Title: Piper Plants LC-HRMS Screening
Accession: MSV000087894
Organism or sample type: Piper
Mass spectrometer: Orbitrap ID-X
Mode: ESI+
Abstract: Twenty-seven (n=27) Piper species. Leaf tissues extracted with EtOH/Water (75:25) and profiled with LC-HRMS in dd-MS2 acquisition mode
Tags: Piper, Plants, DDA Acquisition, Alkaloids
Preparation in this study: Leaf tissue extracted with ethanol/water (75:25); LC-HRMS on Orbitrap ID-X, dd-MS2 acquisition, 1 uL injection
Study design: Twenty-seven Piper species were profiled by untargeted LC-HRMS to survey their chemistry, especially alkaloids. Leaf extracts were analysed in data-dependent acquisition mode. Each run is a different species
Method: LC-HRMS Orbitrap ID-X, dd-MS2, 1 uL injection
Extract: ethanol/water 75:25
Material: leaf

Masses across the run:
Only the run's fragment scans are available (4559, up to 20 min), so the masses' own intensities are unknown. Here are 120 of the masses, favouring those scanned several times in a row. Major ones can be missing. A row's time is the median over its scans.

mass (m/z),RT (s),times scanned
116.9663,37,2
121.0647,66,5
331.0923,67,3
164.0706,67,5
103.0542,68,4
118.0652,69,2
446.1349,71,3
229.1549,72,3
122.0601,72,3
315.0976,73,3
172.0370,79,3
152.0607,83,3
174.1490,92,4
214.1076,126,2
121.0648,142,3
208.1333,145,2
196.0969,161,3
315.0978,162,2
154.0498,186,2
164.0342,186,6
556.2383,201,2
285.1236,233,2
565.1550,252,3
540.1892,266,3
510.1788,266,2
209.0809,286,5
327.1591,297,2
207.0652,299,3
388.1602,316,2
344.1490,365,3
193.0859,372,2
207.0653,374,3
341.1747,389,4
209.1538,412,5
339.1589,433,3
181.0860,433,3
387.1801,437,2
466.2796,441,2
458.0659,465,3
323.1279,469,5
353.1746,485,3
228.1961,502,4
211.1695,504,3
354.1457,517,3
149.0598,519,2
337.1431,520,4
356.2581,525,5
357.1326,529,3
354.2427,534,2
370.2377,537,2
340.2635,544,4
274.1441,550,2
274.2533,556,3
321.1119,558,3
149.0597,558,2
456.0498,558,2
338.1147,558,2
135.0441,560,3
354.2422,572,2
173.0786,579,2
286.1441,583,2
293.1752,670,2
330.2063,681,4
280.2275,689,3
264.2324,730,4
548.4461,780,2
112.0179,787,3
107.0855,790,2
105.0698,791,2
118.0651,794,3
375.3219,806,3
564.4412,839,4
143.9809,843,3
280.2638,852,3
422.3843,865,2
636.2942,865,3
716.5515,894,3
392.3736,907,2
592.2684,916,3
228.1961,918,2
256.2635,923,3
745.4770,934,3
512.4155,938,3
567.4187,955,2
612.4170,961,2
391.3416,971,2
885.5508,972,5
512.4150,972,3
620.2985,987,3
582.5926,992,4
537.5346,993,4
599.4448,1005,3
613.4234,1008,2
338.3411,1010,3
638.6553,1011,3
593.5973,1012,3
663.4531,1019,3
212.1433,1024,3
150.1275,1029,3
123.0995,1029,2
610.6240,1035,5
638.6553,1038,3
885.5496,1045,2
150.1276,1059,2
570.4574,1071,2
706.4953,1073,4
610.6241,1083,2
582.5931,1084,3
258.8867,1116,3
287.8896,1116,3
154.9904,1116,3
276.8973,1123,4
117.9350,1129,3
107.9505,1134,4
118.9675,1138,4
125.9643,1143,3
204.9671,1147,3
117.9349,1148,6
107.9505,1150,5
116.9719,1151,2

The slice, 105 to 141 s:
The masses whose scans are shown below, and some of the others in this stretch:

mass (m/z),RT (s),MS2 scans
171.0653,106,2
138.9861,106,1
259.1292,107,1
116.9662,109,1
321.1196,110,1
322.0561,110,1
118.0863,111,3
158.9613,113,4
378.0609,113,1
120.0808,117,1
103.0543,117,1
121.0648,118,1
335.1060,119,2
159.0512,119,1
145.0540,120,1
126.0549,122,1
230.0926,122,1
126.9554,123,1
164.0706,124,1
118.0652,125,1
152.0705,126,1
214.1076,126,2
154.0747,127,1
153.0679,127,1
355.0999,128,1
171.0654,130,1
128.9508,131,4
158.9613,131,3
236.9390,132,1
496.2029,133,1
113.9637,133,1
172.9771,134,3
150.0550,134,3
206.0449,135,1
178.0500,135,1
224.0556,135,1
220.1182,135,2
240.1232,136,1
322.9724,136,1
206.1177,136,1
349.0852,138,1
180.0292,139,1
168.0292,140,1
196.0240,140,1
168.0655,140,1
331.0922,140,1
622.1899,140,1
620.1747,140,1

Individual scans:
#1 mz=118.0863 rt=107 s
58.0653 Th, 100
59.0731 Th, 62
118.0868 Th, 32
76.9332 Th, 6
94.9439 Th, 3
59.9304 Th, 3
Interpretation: The ion is C5H12NO2+. Confidence 1.00. Class: Carboxylic acids and derivatives.
Peak formulas, by exact mass: 58.0653 C3H8N+ loss of C2H4O2 | 118.0868 C5H12NO2+ (precursor)

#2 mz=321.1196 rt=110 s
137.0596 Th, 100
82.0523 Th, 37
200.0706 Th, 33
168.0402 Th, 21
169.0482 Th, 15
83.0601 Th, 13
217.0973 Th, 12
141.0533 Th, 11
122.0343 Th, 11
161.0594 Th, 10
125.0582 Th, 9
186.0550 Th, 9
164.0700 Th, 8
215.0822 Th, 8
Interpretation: Ion formula probably C14H17N4O5+. Confidence 0.70.
Peak formulas, by exact mass: 83.0601 C4H7N2+ | 122.0343 C5H4N3O+ | 137.0596 C8H9O2+ | 141.0533 C5H7N3O2+• | 161.0594 C10H9O2+ | 164.0700 C9H10NO2+ | 168.0402 C6H6N3O3+ | 169.0482 C6H7N3O3+• | 186.0550 C11H8NO2+ | 200.0706 C12H10NO2+ | 217.0973 C12H13N2O2+

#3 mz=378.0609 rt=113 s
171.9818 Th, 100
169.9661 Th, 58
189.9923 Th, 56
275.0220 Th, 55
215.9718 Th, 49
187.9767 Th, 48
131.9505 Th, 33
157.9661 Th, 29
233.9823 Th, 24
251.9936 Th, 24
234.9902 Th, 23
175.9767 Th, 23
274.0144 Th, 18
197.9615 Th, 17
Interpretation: Likely inorganic or metal-containing ion. Confidence 0.80.

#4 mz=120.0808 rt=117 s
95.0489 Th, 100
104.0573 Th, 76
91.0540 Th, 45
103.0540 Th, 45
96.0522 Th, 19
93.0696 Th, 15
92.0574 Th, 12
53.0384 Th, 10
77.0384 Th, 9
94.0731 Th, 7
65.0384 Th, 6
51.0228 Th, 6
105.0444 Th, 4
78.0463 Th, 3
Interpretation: The ion is C8H10N+. This scan alone may not settle the call. Much of the strong signal is not assigned to this ion.

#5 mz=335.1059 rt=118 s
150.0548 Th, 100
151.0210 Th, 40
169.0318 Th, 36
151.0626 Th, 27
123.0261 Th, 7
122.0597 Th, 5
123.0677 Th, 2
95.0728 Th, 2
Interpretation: Ion formula probably C16H19N2O4S+. Confidence 0.79.
Peak formulas, by exact mass: 122.0597 C7H8NO+ | 123.0261 C7H7S+ | 150.0548 C8H8NO2+ | 151.0210 C8H7OS+ | 151.0626 C8H9NO2+• | 169.0318 C8H9O2S+

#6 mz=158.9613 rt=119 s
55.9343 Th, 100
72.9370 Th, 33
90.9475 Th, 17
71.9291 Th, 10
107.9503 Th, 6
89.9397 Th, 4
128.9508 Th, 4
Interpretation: Likely inorganic or metal-containing ion. Confidence 0.80.

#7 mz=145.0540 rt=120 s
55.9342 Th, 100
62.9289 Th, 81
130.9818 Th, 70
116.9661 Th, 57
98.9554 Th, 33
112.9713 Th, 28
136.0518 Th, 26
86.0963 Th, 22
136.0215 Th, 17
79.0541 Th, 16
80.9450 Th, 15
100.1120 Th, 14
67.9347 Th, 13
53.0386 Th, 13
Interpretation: Low-mass fragments fit 79.0541 C6H7+, 53.0386 C4H5+. No confident formula. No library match.

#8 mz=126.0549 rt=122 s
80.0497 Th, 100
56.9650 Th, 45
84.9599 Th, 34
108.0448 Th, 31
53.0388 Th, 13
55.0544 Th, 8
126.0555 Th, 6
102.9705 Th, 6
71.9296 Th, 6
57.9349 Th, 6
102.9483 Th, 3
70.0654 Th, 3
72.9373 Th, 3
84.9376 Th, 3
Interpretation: Ion C6H8NO2+, likely [M+H]+ of C6H7NO2; structure open. Confidence 0.85.
Peak formulas, by exact mass: 53.0388 C4H5+ loss of C2H3NO2 | 55.0544 C4H7+ loss of C2HNO2 | 80.0497 C5H6N+ loss of CH2O2 | 108.0448 C6H6NO+ loss of H2O | 126.0555 C6H8NO2+ (precursor)

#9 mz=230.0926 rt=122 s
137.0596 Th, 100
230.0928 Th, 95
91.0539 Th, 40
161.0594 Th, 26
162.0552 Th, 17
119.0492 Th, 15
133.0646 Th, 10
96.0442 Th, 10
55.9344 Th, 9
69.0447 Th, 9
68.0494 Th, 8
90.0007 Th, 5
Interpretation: Formula C12H11N3O2 ([M+H]+), rings plus double bonds: 9. No structure assigned.
Peak formulas, by exact mass: 68.0494 C4H6N+ | 69.0447 C3H5N2+ | 91.0539 C7H7+ | 96.0442 C5H6NO+ | 119.0492 C8H7O+ | 133.0646 C9H9O+ loss of C3H3N3O | 137.0596 C8H9O2+ loss of C4H3N3 | 161.0594 C10H9O2+ loss of C2H3N3 | 162.0552 C9H8NO2+ loss of C3H4N2 | 230.0928 C12H12N3O2+ (precursor)

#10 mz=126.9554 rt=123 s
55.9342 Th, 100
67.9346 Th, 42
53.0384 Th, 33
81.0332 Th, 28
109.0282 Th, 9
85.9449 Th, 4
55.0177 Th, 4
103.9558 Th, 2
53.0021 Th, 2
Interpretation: Likely inorganic or metal-containing ion. This scan alone may not settle the call. Confidence 0.78.

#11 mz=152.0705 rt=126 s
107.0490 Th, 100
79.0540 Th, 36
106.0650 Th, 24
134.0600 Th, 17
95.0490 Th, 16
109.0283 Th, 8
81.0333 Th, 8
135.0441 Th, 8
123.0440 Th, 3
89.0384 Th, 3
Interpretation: The ion is C8H10NO2+. Confidence 1.00. Class: Phenols.
Possible structures for C8H11NO3 [M+H-H2O]+ (probability): Norepinephrine, NCC(O)c1ccc(O)c(O)c1 (42%) | 2-(2-amino-1-hydroxyethyl)benzene-1,4-diol, NCC(O)c1cc(O)ccc1O (3%) | something else (55%)
Peak formulas, by exact mass: 79.0540 C6H7+ loss of C2H3NO2 | 81.0333 C5H5O+ loss of C3H5NO | 95.0490 C6H7O+ loss of C2H3NO | 106.0650 C7H8N+ loss of CH2O2 | 107.0490 C7H7O+ loss of CH3NO | 109.0283 C6H5O2+ loss of C2H5N | 134.0600 C8H8NO+ loss of H2O | 135.0441 C8H7O2+ loss of NH3

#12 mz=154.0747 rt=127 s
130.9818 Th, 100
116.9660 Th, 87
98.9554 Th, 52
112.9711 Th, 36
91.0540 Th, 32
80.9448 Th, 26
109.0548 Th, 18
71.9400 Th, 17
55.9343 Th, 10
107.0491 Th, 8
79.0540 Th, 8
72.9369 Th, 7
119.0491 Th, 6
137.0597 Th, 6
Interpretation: Low-mass fragments fit 107.0491 C7H7O+, 91.0540 C7H7+, 79.0540 C6H7+. No confident formula. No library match.

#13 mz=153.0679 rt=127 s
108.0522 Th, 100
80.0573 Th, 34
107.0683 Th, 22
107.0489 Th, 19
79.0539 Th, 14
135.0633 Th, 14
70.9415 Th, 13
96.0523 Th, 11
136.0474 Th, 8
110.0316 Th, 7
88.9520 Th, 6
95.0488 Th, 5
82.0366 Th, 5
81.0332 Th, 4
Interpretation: Low-mass fragments fit 79.0539 C6H7+. No confident formula. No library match.

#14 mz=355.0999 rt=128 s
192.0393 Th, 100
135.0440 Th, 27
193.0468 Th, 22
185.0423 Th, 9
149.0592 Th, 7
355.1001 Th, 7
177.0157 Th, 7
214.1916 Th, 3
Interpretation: Tentatively Leonuriside A, COc1cc(O)cc(OC)c1OC1OC(CO)C(O)C(O)C1O or a related isomer (C14H20O9, [M+Na]+). Confidence 0.52. Class: Organooxygen compounds.
Possible structures for C14H20O9 [M+Na]+ (probability): Leonuriside A, COc1cc(O)cc(OC)c1OC1OC(CO)C(O)C(O)C1O (13%) | Koaburaside, COc1cc(OC2OC(CO)C(O)C(O)C2O)cc(OC)c1O (4%) | COc1ccc(O)c(OC2OC(CO)C(O)C(O)C2O)c1OC (4%) | something else (79%)
Peak formulas, by exact mass: 135.0440 C8H7O2+ | 149.0592 C9H9O2+ | 177.0157 C7H6NaO4+ | 185.0423 C6H10NaO5+ | 192.0393 C8H9NaO4+• | 193.0468 C8H10NaO4+ | 355.1001 C14H20NaO9+ (precursor)

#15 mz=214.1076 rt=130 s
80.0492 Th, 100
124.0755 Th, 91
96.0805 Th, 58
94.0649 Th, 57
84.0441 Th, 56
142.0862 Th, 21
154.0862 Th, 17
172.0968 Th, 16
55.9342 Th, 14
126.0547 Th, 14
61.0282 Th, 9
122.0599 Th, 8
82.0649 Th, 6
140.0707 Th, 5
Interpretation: Ion C10H16NO4+, likely [M+H]+ of C10H15NO4; structure open. Confidence 0.73.
Peak formulas, by exact mass: 61.0282 C2H5O2+ | 80.0492 C5H6N+ | 82.0649 C5H8N+ | 84.0441 C4H6NO+ | 94.0649 C6H8N+ | 96.0805 C6H10N+ | 122.0599 C7H8NO+ loss of C3H8O3 | 124.0755 C7H10NO+ loss of C3H6O3 | 126.0547 C6H8NO2+ loss of C4H8O2 | 140.0707 C7H10NO2+ loss of C3H6O2 | 142.0862 C7H12NO2+ loss of C3H4O2 | 154.0862 C8H12NO2+ loss of C2H4O2 | 172.0968 C8H14NO3+ loss of C2H2O

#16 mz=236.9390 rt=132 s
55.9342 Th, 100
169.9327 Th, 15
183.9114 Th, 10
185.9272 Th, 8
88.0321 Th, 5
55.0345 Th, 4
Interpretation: Likely inorganic or metal-containing ion. Confidence 0.80.

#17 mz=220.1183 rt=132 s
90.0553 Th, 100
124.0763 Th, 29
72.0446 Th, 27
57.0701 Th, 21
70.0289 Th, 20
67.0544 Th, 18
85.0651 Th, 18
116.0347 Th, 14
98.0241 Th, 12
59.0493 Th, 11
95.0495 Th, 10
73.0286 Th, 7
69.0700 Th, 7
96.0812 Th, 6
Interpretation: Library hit: pantothenic acid; C9H17NO5; [M+H]+; CC(C)(CO)C(O)C(=O)NCCC(=O)O. No standard was run, so an isomer is possible.
Peak formulas, by exact mass: 57.0701 C4H9+ | 59.0493 C3H7O+ | 67.0544 C5H7+ | 69.0700 C5H9+ | 70.0289 C3H4NO+ | 72.0446 C3H6NO+ | 73.0286 C3H5O2+ | 85.0651 C5H9O+ | 90.0553 C3H8NO2+ | 95.0495 C6H7O+ | 96.0812 C6H10N+ | 98.0241 C4H4NO2+ | 116.0347 C4H6NO3+ (piece *C(=O)NCCC(=O)O) | 124.0763 C7H10NO+

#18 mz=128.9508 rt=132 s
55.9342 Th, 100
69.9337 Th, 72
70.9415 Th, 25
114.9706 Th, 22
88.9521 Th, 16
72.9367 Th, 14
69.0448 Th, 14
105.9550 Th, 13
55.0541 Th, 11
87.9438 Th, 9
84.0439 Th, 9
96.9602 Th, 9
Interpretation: Likely inorganic or metal-containing ion. Confidence 0.80.

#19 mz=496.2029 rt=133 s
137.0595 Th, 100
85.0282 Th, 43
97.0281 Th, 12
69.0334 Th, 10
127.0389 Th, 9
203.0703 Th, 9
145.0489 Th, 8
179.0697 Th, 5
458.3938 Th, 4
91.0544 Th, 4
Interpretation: Ion C20H34NO13+, likely [M+NH4]+ of C20H30O13; structure open. Confidence 0.96. Class: Organooxygen compounds.
Peak formulas, by exact mass: 69.0334 C4H5O+ | 85.0282 C4H5O2+ | 97.0281 C5H5O2+ | 127.0389 C6H7O3+ | 137.0595 C8H9O2+ | 145.0489 C6H9O4+ | 179.0697 C10H11O3+ | 203.0703 C12H11O3+

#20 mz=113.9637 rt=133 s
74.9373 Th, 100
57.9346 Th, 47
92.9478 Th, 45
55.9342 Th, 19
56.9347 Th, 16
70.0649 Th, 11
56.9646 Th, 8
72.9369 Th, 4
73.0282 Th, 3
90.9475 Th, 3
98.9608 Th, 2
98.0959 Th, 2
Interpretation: Likely inorganic or metal-containing ion. Confidence 0.80.

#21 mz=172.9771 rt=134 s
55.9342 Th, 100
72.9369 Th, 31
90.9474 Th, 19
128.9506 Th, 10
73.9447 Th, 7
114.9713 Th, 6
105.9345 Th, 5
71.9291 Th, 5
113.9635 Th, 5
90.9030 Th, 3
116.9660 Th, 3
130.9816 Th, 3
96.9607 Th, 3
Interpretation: Likely inorganic or metal-containing ion. Confidence 0.80.

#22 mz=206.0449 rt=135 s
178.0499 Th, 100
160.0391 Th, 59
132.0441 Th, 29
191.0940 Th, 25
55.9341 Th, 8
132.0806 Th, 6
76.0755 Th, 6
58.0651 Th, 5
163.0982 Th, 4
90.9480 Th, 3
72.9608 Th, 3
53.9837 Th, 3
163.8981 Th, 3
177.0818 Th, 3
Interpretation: Tentatively xanthurenic acid, O=C(O)c1cc(O)c2cccc(O)c2n1 (C10H7NO4, [M+H]+). Confidence 0.63.
Possible structures for C10H7NO4 [M+H]+ (probability): xanthurenic acid, O=C(O)c1cc(O)c2cccc(O)c2n1 (63%) | 6-hydroxykynurenic acid, O=C(O)c1cc(=O)c2cc(O)ccc2[nH]1 (4%) | something else (33%)
Peak formulas, by exact mass: 132.0441 C8H6NO+ loss of C2H2O3 | 160.0391 C9H6NO2+ loss of CH2O2 | 178.0499 C9H8NO3+ loss of CO

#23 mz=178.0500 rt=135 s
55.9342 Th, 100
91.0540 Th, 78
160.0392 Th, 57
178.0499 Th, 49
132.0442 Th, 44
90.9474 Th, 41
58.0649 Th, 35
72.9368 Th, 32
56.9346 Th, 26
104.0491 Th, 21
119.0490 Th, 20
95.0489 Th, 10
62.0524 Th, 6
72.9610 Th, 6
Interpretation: The ion is C9H8NO3+.

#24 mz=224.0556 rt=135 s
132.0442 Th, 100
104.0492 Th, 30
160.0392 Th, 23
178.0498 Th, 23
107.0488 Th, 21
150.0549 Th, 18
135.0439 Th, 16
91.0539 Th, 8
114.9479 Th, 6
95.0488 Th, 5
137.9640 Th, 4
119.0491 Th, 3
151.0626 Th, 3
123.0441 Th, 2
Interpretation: Ion C10H10NO5+, likely [M+H]+ of C10H9NO5; structure open. Confidence 0.83.
Possible structures for C10H9NO5 [M+H]+ (probability): O=C(O)C(=O)NC=Cc1ccc(O)c(O)c1 (in silico) (7%) | 3-(3,4-dihydroxyphenyl)-2-isocyanatopropanoic acid, O=C=NC(Cc1ccc(O)c(O)c1)C(=O)O (6%) | 3,6,7-trihydroxy-4H-isoquinoline-3-carboxylic acid, O=C(O)C1(O)Cc2cc(O)c(O)cc2C=N1 (4%) | something else (83%)
Peak formulas, by exact mass: 91.0539 C7H7+ | 95.0488 C6H7O+ | 104.0492 C7H6N+ | 107.0488 C7H7O+ | 132.0442 C8H6NO+ loss of C2H4O4 | 135.0439 C8H7O2+ loss of C2H3NO3 | 150.0549 C8H8NO2+ loss of C2H2O3 | 160.0392 C9H6NO2+ loss of CH2O2 + H2O | 178.0498 C9H8NO3+ loss of CH2O2

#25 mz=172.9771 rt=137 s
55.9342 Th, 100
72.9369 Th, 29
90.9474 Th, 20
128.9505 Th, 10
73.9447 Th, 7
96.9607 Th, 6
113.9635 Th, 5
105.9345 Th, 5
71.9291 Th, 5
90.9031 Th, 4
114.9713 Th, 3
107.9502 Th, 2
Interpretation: Likely inorganic or metal-containing ion. Confidence 0.80.

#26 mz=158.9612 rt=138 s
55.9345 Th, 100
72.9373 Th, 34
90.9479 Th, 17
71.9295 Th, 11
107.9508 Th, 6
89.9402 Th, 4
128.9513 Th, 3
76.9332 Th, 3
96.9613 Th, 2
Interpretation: Likely inorganic or metal-containing ion. Confidence 0.80.

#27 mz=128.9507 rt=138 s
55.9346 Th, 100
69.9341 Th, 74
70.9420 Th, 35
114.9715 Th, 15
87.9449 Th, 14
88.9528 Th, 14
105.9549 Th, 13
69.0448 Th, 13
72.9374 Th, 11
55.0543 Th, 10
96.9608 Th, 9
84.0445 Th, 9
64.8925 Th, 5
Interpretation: Likely inorganic or metal-containing ion. Confidence 0.80.

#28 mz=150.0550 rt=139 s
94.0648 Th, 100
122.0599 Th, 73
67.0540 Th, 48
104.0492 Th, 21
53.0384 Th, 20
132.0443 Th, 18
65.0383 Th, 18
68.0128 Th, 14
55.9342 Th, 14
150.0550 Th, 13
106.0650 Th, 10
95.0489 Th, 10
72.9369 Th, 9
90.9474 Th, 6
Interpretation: The ion is C8H8NO2+. Confidence 1.00. Class: Pyridines and derivatives.
Peak formulas, by exact mass: 53.0384 C4H5+ loss of C4H3NO2 | 65.0383 C5H5+ loss of C3H3NO2 | 67.0540 C5H7+ loss of C3HNO2 | 68.0128 C3H2NO+ loss of C5H6O | 94.0648 C6H8N+ loss of C2O2 | 95.0489 C6H7O+ loss of C2HNO | 104.0492 C7H6N+ loss of CH2O2 | 106.0650 C7H8N+ loss of CO2 | 122.0599 C7H8NO+ loss of CO | 132.0443 C8H6NO+ loss of H2O | 150.0550 C8H8NO2+ (precursor)

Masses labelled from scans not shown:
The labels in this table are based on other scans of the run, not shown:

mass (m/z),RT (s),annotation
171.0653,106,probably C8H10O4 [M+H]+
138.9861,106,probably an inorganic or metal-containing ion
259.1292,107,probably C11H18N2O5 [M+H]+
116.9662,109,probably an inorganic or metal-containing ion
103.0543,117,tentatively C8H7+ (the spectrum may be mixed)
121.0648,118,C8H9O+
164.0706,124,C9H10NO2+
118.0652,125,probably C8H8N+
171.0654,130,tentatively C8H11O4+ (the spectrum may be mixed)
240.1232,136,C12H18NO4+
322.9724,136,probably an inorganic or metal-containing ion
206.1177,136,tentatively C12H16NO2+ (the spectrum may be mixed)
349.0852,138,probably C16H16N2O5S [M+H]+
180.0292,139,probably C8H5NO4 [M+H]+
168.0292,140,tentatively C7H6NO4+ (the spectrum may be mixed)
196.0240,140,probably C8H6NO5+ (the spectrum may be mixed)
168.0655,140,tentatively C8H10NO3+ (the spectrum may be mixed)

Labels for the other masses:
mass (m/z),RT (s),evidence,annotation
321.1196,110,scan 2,tentatively C14H17N4O5+
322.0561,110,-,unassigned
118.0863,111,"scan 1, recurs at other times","C5H12NO2+ (perhaps background, or a peak's tail)"
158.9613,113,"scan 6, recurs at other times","probably an inorganic or metal-containing ion (perhaps background, or a peak's tail)"
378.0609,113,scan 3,probably an inorganic or metal-containing ion
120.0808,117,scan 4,probably C8H10N+ (the spectrum may be mixed)
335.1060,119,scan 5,tentatively C16H19N2O4S+
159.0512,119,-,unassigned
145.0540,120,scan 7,unassigned
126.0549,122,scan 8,probably C6H7NO2 [M+H]+
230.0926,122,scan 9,probably C12H11N3O2 [M+H]+
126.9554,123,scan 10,probably an inorganic or metal-containing ion
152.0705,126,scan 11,C8H10NO2+
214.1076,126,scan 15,probably C10H15NO4 [M+H]+
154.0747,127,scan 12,unassigned
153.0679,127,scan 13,unassigned
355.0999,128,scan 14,"tentatively Leonuriside A or an isomer, C14H20O9 [M+Na]+"
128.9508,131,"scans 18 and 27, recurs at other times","probably an inorganic or metal-containing ion (perhaps background, or a peak's tail)"
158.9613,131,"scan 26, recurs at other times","probably an inorganic or metal-containing ion (perhaps background, or a peak's tail)"
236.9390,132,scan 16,probably an inorganic or metal-containing ion
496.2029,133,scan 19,probably C20H30O13 [M+NH4]+
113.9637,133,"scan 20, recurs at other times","probably an inorganic or metal-containing ion (perhaps background, or a peak's tail)"
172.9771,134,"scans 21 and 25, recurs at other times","probably an inorganic or metal-containing ion (perhaps background, or a peak's tail)"
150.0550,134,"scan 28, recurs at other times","C8H8NO2+ (perhaps background, or a peak's tail)"
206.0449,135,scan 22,"tentatively xanthurenic acid, C10H7NO4 [M+H]+"
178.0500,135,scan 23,probably C9H8NO3+
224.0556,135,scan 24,probably C10H9NO5 [M+H]+
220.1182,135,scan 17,"putatively pantothenic acid, C9H17NO5 [M+H]+"
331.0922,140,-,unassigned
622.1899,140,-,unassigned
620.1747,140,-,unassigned